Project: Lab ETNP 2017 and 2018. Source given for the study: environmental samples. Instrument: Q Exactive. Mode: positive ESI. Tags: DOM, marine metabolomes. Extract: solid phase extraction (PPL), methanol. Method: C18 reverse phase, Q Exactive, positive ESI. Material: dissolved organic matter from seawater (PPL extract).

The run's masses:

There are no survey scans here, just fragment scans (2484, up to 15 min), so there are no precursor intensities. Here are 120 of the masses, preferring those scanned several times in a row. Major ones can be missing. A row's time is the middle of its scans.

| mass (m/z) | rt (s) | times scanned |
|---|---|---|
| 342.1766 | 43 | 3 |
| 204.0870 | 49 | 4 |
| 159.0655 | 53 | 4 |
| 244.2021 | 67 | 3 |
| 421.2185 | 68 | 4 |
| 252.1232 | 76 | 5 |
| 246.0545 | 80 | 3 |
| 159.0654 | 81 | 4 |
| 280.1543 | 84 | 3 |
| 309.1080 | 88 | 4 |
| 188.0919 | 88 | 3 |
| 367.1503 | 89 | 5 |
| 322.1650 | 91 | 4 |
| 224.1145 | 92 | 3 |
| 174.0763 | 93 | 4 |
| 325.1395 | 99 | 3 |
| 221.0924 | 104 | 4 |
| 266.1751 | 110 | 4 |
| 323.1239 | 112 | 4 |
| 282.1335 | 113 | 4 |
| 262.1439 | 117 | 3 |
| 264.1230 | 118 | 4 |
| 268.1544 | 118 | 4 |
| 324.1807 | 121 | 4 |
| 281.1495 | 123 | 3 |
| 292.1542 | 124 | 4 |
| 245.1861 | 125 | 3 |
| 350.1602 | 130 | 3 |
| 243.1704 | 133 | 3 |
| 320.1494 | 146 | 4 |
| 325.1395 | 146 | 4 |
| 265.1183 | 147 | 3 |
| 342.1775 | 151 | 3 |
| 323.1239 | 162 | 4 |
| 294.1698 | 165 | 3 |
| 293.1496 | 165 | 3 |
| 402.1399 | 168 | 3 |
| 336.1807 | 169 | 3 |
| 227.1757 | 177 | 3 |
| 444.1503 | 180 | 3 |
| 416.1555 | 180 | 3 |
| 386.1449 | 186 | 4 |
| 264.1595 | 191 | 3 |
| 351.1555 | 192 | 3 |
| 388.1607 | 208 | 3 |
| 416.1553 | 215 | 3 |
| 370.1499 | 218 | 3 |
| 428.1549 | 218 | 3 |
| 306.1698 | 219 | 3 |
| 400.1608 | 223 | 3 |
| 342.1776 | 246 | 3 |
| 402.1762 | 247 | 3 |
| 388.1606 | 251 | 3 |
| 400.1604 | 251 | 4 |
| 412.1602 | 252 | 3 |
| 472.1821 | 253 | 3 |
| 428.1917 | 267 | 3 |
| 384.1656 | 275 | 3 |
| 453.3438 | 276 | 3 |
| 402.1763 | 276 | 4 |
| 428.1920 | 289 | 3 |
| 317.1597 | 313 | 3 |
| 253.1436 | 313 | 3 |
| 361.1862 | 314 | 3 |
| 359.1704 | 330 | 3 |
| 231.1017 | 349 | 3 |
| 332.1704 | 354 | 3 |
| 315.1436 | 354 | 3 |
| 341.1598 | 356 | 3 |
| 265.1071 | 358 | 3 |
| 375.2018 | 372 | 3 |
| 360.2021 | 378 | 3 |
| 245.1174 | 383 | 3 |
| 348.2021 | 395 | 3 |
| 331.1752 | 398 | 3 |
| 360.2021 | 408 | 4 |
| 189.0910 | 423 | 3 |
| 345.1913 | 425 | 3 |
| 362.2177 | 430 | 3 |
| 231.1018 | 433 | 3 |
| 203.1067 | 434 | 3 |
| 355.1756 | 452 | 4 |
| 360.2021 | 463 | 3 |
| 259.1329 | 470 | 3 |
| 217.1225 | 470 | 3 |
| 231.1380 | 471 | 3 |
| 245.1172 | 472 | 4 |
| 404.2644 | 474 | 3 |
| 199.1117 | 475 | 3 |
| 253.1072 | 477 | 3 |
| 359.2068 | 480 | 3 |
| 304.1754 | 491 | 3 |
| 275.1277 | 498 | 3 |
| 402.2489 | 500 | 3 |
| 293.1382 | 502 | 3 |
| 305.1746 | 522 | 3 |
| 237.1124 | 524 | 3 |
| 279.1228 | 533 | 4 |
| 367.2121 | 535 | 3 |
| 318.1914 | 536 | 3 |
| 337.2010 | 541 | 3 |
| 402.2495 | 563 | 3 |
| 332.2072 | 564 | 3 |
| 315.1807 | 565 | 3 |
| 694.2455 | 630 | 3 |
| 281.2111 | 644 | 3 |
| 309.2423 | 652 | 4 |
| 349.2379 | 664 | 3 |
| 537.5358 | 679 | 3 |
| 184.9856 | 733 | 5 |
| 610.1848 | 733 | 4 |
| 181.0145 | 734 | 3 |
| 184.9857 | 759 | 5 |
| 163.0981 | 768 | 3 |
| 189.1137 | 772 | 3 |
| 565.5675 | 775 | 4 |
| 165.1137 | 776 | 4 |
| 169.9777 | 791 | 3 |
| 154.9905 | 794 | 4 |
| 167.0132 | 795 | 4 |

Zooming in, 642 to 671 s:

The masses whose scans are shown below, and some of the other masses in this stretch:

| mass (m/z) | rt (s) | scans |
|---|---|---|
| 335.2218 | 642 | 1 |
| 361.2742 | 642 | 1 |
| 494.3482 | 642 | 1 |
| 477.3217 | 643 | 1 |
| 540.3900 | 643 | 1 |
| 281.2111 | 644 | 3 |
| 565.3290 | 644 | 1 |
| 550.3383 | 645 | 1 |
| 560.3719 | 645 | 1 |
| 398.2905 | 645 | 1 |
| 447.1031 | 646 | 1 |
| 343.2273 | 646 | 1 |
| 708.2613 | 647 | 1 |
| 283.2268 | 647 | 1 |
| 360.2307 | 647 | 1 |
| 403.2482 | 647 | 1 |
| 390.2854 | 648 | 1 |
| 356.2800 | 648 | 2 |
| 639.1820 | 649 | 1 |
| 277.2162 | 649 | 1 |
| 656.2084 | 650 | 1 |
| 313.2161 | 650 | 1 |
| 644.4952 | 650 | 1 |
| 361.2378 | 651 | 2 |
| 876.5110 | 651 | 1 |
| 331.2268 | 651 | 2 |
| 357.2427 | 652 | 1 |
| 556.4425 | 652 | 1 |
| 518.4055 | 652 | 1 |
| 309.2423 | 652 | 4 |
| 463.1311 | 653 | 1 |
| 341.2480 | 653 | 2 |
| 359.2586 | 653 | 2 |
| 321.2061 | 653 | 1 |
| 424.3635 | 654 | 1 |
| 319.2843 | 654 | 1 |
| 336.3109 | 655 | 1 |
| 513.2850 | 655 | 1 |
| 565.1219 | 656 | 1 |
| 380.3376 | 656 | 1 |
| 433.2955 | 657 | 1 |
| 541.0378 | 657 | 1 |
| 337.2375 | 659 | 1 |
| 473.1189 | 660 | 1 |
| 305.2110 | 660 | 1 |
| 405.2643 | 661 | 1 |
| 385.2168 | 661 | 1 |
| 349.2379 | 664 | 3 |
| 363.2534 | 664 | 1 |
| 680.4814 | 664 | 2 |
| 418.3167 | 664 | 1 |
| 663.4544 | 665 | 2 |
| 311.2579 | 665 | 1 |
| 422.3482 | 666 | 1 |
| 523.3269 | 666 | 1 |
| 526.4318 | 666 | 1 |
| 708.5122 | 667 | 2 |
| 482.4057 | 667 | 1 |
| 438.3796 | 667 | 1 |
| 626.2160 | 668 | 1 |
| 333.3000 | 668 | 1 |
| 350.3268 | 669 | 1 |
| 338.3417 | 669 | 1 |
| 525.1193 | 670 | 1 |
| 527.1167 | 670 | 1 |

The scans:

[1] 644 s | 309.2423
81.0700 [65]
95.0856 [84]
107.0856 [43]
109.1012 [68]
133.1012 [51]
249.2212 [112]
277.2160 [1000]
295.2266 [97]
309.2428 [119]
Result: Mass differences fit CH4O to 277.2160, C2H4O2 to 249.2212. Likely the lipid FA 18:3;O methyl ester (C19H32O3, [M+H]+).

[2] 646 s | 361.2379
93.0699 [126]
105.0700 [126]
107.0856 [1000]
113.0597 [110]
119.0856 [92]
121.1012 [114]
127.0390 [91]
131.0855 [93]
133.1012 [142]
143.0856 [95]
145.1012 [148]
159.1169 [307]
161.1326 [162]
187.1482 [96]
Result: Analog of Bufalin (CC12CCC(O)CC1CCC1C2CCC2(C)C(c3ccc(=O)oc3)CCC12O); mass difference -26.0157, -C2H2. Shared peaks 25, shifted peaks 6. So [M+H]+ of C22H32O4. The link is tentative.

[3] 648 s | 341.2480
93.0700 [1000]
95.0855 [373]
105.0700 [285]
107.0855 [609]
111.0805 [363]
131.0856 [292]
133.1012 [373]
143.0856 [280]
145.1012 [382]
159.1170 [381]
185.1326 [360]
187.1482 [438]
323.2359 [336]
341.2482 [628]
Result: Assigned ions: 187.1482 C14H19+, 145.1012 C11H13+, 107.0855 C8H11+, 93.0700 C7H9+. The ion is C23H33O2+.

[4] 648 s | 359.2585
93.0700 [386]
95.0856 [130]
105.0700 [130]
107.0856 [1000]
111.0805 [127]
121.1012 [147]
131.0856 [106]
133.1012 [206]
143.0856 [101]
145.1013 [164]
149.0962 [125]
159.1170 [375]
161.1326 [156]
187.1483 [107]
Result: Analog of Bufalin (CC12CCC(O)CC1CCC1C2CCC2(C)C(c3ccc(=O)oc3)CCC12O); mass difference -27.9949, -CO. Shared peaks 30, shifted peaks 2. Formula C23H34O3, [M+H]+. The link is tentative.

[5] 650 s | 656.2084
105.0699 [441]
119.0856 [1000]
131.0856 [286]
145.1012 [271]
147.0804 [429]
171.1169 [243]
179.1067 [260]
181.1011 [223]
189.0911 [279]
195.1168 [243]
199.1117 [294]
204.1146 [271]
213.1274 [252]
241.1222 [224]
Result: Small ions: 171.1169 C13H15+, 145.1012 C11H13+, 131.0856 C10H11+, 119.0856 C9H11+, 105.0699 C8H9+. Formula candidates: C43H30NO6+, score 0.09. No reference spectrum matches.

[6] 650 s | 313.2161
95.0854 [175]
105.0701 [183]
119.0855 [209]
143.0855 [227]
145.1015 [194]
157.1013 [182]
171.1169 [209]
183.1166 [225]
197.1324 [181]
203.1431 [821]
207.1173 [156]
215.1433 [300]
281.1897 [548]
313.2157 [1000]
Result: The ion is C21H29O2+.

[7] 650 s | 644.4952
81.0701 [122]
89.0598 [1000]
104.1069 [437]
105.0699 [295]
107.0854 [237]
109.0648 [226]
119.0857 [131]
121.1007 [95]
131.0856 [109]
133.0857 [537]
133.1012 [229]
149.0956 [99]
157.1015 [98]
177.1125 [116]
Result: Assigned product ions: 133.0857 C6H13O3+, 107.0854 C8H11+, 105.0699 C8H9+, 89.0598 C4H9O2+. Ion formula probably C32H70NO11+. Class: Organooxygen compounds.

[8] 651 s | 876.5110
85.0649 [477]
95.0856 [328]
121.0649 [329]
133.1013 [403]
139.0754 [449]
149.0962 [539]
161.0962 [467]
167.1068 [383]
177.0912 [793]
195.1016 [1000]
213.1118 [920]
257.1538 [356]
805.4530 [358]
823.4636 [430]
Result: Assigned ions: 213.1118 C11H17O4+, 195.1016 C11H15O3+. Tentatively CC1=CC(C)CC2(C)CCC(O2)C23CCC(C)(CC(O2)C2OC(C)(CC2=O)C2OC4(CCCC(O4)C(C)C(=O)OC4CC(C5(O)OCCC(C)C5O)OC4C=C1)CCC2O)O3 or a related isomer (C47H70O14, [M+NH4]+).

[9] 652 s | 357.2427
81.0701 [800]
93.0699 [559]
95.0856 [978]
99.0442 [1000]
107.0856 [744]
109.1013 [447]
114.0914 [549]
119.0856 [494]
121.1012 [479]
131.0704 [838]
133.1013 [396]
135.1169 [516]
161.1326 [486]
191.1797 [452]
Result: Ion formula probably C23H33O3+. This scan alone may not settle the call.

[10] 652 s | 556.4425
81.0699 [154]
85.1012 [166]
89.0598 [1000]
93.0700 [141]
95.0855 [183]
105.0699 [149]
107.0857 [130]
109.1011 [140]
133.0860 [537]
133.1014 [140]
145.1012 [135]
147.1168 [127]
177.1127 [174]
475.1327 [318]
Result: Likely formula C28H58O9 ([M+NH4]+, ion C28H62NO9+).
Possible structures for C28H58O9 [M+NH4]+ (probability):
  Octaethylene glycol monododecyl ether, CCCCCCCCCCCCOCCOCCOCCOCCOCCOCCOCCOCCO: 0.50
  not listed: 0.50

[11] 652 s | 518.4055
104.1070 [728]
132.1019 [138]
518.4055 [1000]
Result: Fragments: 132.1019 C6H14NO2+, 104.1070 C5H14NO+. The ion is C28H56NO7+.

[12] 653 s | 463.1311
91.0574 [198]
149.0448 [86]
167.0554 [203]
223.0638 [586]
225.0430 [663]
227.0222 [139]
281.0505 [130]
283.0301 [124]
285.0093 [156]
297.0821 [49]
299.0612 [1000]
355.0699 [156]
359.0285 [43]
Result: C23H25F3N2O5S, [M+H-2H2O]+, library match (level 2). SMILES CC1CN(c2ccc(OC(F)(F)F)cc2)CC(C)N1S(=O)(=O)c1cccc2c1CC(C(=O)O)C2

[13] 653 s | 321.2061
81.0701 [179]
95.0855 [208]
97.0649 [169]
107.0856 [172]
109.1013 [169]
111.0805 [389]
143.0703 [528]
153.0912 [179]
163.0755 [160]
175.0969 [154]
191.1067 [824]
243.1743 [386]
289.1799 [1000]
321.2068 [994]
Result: Assigned ions: 289.1799 C18H25O3+, 191.1067 C12H15O2+, 143.0703 C7H11O3+, 111.0805 C7H11O+. Likely formula C19H28O4 ([M+H]+, ion C19H29O4+).

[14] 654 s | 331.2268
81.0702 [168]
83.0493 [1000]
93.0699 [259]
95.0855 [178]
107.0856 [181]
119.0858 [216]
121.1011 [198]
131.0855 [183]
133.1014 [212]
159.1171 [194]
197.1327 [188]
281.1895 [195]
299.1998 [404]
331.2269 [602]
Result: Assigned ions: 299.1998 C20H27O2+, 93.0699 C7H9+, 83.0493 C5H7O+. The ion is C21H31O3+.

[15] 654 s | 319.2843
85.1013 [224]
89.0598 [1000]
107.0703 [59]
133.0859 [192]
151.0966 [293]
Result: [M+H]+ of C18H38O4. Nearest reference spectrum Triethylene Glycol Monododecyl Ether, CCCCCCCCCCCCOCCOCCOCCO; the fit is partial, so an isomer is as likely. Branching and double-bond position are not determined by this spectrum.

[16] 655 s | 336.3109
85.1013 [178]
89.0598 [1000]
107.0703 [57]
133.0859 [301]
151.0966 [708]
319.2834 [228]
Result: Comes out with scan 15, and the two masses fit one molecule, C18H38O4, as [M+H]+ there and [M+NH4]+ here. Mass differences fit NH3 to 319.2834. Likely Triethylene Glycol Monododecyl Ether, CCCCCCCCCCCCOCCOCCOCCO or a close isomer (C18H38O4, [M+NH4]+). Class: Organooxygen compounds.

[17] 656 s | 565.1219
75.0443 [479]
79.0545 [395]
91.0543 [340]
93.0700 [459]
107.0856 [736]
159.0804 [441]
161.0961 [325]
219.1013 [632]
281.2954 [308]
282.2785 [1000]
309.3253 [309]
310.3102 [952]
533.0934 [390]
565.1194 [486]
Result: Small ions: 107.0856 C8H11+, 93.0700 C7H9+, 91.0543 C7H7+, 79.0545 C6H7+, 75.0443 C3H7O2+. No formula scored well. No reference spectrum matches.

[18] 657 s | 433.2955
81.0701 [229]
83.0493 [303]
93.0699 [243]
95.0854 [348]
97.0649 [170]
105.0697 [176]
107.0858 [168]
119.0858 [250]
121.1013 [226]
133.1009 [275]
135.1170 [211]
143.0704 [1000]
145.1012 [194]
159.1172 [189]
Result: The ion is C26H41O5+.

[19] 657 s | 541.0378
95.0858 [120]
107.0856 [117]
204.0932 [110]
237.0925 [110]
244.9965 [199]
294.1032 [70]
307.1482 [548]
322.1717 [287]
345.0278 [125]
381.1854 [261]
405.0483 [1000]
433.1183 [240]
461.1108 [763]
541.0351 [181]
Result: Assigned product ions: 461.1108 C27H26BrO2+, 405.0483 C23H18BrO2+. Likely formula C27H26Br2O2 ([M+H]+, ion C27H27Br2O2+).

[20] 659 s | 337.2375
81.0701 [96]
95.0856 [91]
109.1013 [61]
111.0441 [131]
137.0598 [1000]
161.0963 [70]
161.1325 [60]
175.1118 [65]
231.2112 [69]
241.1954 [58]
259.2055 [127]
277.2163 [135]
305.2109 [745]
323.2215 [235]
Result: The ion is C20H33O4+.

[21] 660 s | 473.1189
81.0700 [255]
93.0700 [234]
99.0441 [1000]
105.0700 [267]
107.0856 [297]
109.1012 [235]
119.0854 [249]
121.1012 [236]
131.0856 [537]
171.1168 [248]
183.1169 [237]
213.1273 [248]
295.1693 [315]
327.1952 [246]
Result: Small ions: 131.0856 C10H11+, 107.0856 C8H11+, 105.0700 C8H9+, 99.0441 C5H7O2+, 81.0700 C6H9+. No formula scored well. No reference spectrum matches.

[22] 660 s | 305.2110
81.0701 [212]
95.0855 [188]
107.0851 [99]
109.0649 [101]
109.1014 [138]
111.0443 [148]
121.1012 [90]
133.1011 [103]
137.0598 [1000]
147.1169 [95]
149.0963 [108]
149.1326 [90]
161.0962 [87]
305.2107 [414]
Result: Fragments: 137.0598 C8H9O2+, 81.0701 C6H9+. The ion is C19H29O3+.

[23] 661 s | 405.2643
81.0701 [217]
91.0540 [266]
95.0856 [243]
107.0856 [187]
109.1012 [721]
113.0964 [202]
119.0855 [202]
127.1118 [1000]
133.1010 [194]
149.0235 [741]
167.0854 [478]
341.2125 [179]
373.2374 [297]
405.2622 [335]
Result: Likely formula C24H36O5 ([M+H]+, ion C24H37O5+).

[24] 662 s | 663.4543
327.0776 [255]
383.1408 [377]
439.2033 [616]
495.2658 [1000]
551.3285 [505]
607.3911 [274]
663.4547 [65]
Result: C42H63O4P, seen as [M+H]+. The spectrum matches Tris(2,4-di-tert-butylphenyl)phosphate, CC(C)(C)c1ccc(OP(=O)(Oc2ccc(C(C)(C)C)cc2C(C)(C)C)Oc2ccc(C(C)(C)C)cc2C(C)(C)C)c(C(C)(C)C)c1 (MSI level 2). Isomers are not excluded. Class: Organic phosphoric acids and derivatives.

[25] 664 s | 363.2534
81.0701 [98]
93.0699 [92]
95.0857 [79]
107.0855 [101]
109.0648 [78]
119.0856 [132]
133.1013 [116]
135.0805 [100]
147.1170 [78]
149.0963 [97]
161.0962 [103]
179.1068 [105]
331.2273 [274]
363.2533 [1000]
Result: The ion is C22H35O4+.

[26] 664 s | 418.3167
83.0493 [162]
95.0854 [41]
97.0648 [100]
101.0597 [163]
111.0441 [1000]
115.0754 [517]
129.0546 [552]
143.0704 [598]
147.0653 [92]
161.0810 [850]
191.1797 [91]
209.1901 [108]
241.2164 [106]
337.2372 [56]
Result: Likely formula C22H40O6 ([M+NH4]+, ion C22H44NO6+). Class: Fatty Acyls.

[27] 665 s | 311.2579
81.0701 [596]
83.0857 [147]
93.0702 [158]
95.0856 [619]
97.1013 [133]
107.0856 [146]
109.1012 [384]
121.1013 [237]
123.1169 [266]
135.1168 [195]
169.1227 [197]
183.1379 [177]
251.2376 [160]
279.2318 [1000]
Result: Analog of FA 18:2;O; mass difference +14.0157, +CH2. 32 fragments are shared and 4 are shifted. That gives C19H34O3 ([M+H]+). The formula is firmer than the structure.

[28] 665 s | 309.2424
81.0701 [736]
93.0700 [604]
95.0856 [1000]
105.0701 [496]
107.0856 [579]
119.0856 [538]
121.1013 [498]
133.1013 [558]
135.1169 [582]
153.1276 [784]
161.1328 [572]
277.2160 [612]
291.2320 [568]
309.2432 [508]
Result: The ion is C19H33O3+.

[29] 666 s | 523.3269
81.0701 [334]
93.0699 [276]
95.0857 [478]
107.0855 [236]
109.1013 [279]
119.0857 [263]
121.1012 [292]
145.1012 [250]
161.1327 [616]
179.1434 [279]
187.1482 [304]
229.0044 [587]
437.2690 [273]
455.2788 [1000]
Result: Assigned ions: 455.2788 C28H39O5+, 161.1327 C12H17+, 95.0857 C7H11+. The ion is C29H47O8+.

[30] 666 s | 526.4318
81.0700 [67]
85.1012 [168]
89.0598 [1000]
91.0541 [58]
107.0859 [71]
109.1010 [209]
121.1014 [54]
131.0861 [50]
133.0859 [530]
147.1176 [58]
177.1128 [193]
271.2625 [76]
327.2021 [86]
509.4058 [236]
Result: Likely formula C27H56O8 ([M+NH4]+, ion C27H60NO8+). Class: Organooxygen compounds.

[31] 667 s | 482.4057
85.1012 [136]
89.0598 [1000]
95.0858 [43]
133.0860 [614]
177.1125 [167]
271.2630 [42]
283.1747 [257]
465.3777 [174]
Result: Likely formula C25H52O7 ([M+NH4]+, ion C25H56NO7+). Class: Organooxygen compounds.

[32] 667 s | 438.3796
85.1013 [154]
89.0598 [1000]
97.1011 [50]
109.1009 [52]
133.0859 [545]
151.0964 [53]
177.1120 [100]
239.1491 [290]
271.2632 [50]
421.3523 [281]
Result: Peaks explained: 421.3523 C23H49O6+, 239.1491 C10H23O6+, 151.0964 C6H15O4+, 109.1009 C8H13+, 97.1011 C7H13+, 85.1013 C6H13+. Likely formula C23H48O6 ([M+NH4]+, ion C23H52NO6+). Class: Organooxygen compounds.

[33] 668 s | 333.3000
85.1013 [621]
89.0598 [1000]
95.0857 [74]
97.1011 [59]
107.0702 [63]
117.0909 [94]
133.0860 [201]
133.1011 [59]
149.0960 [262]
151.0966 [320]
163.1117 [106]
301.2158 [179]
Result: The ion is C19H41O4+.

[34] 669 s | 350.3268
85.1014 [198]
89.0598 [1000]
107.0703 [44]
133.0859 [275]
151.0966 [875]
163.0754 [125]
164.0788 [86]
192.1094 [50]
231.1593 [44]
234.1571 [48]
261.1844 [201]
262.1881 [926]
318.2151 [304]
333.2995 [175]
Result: Likely formula C19H40O4 ([M+NH4]+, ion C19H44NO4+). Class: Organooxygen compounds.
Possible structures for C19H40O4 [M+NH4]+ (probability):
  2-[2-(2-tridecoxyethoxy)ethoxy]ethanol, CCCCCCCCCCCCCOCCOCCOCCO: 0.43
  2-[2-[2-(11-methyldodecoxy)ethoxy]ethoxy]ethanol, CC(C)CCCCCCCCCCOCCOCCOCCO: 0.03
  not listed: 0.54

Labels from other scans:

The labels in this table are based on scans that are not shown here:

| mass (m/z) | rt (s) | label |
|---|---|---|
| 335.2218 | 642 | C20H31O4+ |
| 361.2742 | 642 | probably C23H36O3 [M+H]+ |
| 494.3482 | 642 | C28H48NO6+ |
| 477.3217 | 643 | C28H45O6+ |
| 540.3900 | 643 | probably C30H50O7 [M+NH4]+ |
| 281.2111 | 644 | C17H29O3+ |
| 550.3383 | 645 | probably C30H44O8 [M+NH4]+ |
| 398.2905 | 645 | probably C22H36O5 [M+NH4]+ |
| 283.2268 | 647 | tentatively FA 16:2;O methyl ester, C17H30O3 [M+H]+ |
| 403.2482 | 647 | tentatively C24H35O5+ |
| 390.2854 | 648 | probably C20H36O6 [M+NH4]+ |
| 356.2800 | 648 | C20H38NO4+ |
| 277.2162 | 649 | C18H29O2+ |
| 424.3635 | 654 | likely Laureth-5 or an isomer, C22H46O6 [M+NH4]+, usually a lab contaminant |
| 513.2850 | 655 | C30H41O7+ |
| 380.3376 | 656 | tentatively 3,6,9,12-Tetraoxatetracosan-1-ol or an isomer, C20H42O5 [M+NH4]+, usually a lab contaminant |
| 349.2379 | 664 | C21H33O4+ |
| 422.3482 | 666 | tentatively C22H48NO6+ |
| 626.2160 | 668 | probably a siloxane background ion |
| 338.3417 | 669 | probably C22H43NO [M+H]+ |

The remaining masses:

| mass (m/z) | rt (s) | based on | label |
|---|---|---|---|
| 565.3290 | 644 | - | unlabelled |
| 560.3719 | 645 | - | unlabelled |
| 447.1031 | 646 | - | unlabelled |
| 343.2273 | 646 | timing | probably [M+H-H2O]+ of the molecule that gives 361.2378 (C22H32O4) |
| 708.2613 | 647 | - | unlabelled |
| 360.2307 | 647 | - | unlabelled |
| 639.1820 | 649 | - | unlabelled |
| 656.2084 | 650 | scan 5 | unlabelled |
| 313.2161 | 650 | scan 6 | C21H29O2+ |
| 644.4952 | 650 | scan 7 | tentatively C32H70NO11+ |
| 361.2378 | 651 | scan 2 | probably C22H32O4 [M+H]+ |
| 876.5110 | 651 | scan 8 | tentatively CC1=CC(C)CC2(C)CCC(O2)C23CCC(C)(CC(O2)C2OC(C)(CC2=O)C2OC4(CCCC(O4)C(C)C(=O)OC4CC(C5(O)OCCC(C)C5O)OC4C=C1)CCC2O)O3 or an isomer, C47H70O14 [M+NH4]+ |
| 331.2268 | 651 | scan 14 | C21H31O3+ |
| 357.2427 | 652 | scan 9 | tentatively C23H33O3+ |
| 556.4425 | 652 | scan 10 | probably C28H58O9 [M+NH4]+ |
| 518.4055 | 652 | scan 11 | C28H56NO7+ |
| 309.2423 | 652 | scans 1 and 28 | likely FA 18:3;O methyl ester, C19H32O3 [M+H]+ |
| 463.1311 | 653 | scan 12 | putatively CC1CN(c2ccc(OC(F)(F)F)cc2)CC(C)N1S(=O)(=O)c1cccc2c1CC(C(=O)O)C2, C23H25F3N2O5S [M+H-2H2O]+ |
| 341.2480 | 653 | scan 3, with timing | probably [M+H-H2O]+ of the molecule that gives 359.2586 (C23H34O3) |
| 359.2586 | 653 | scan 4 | probably C23H34O3 [M+H]+ |
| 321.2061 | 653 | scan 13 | probably C19H28O4 [M+H]+ |
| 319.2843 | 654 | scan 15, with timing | probably [M+H]+ of the molecule that gives 336.3109 (likely Triethylene Glycol Monododecyl Ether or an isomer), usually a lab contaminant |
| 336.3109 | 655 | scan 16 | likely Triethylene Glycol Monododecyl Ether or an isomer, C18H38O4 [M+NH4]+, usually a lab contaminant |
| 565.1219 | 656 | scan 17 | unlabelled |
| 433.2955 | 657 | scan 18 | C26H41O5+ |
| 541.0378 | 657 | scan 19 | probably C27H26Br2O2 [M+H]+ |
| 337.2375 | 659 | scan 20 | C20H33O4+ |
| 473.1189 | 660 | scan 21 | unlabelled |
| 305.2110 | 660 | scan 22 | C19H29O3+ |
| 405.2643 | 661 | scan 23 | probably C24H36O5 [M+H]+ |
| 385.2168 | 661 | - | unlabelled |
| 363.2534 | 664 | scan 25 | C22H35O4+ |
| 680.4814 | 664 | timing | probably [M+NH4]+ of the molecule that gives 663.4544 (putatively Tris(2,4-di-tert-butylphenyl)phosphate), usually a lab contaminant |
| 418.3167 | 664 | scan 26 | probably C22H40O6 [M+NH4]+ |
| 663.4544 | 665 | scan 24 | putatively Tris(2,4-di-tert-butylphenyl)phosphate, C42H63O4P [M+H]+, usually a lab contaminant |
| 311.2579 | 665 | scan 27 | probably C19H34O3 [M+H]+ |
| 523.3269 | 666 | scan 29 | C29H47O8+ |
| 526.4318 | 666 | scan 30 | probably C27H56O8 [M+NH4]+ |
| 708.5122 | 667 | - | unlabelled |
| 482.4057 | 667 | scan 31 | probably C25H52O7 [M+NH4]+ |
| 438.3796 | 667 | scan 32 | probably C23H48O6 [M+NH4]+ |
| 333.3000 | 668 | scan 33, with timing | probably [M+H]+ of the molecule that gives 350.3268 (C19H40O4) |
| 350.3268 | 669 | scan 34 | probably C19H40O4 [M+NH4]+ |
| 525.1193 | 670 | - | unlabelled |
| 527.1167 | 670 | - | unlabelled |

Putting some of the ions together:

- At 651 s, 2 masses probably come from one molecule, C22H32O4: 361.2378 [M+H]+ and 343.2273 [M+H-H2O]+.
- At 653 s, 2 masses probably come from one molecule, C23H34O3: 359.2586 [M+H]+ and 341.2480 [M+H-H2O]+.
- At 655 s, 2 masses probably come from one molecule, likely Triethylene Glycol Monododecyl Ether or an isomer (C18H38O4), usually a lab contaminant: 336.3109 [M+NH4]+ and 319.2843 [M+H]+.
- At 665 s, 2 masses probably come from one molecule, putatively Tris(2,4-di-tert-butylphenyl)phosphate (C42H63O4P), usually a lab contaminant: 663.4544 [M+H]+ and 680.4814 [M+NH4]+.
- At 669 s, 2 masses probably come from one molecule, C19H40O4: 350.3268 [M+NH4]+ and 333.3000 [M+H]+.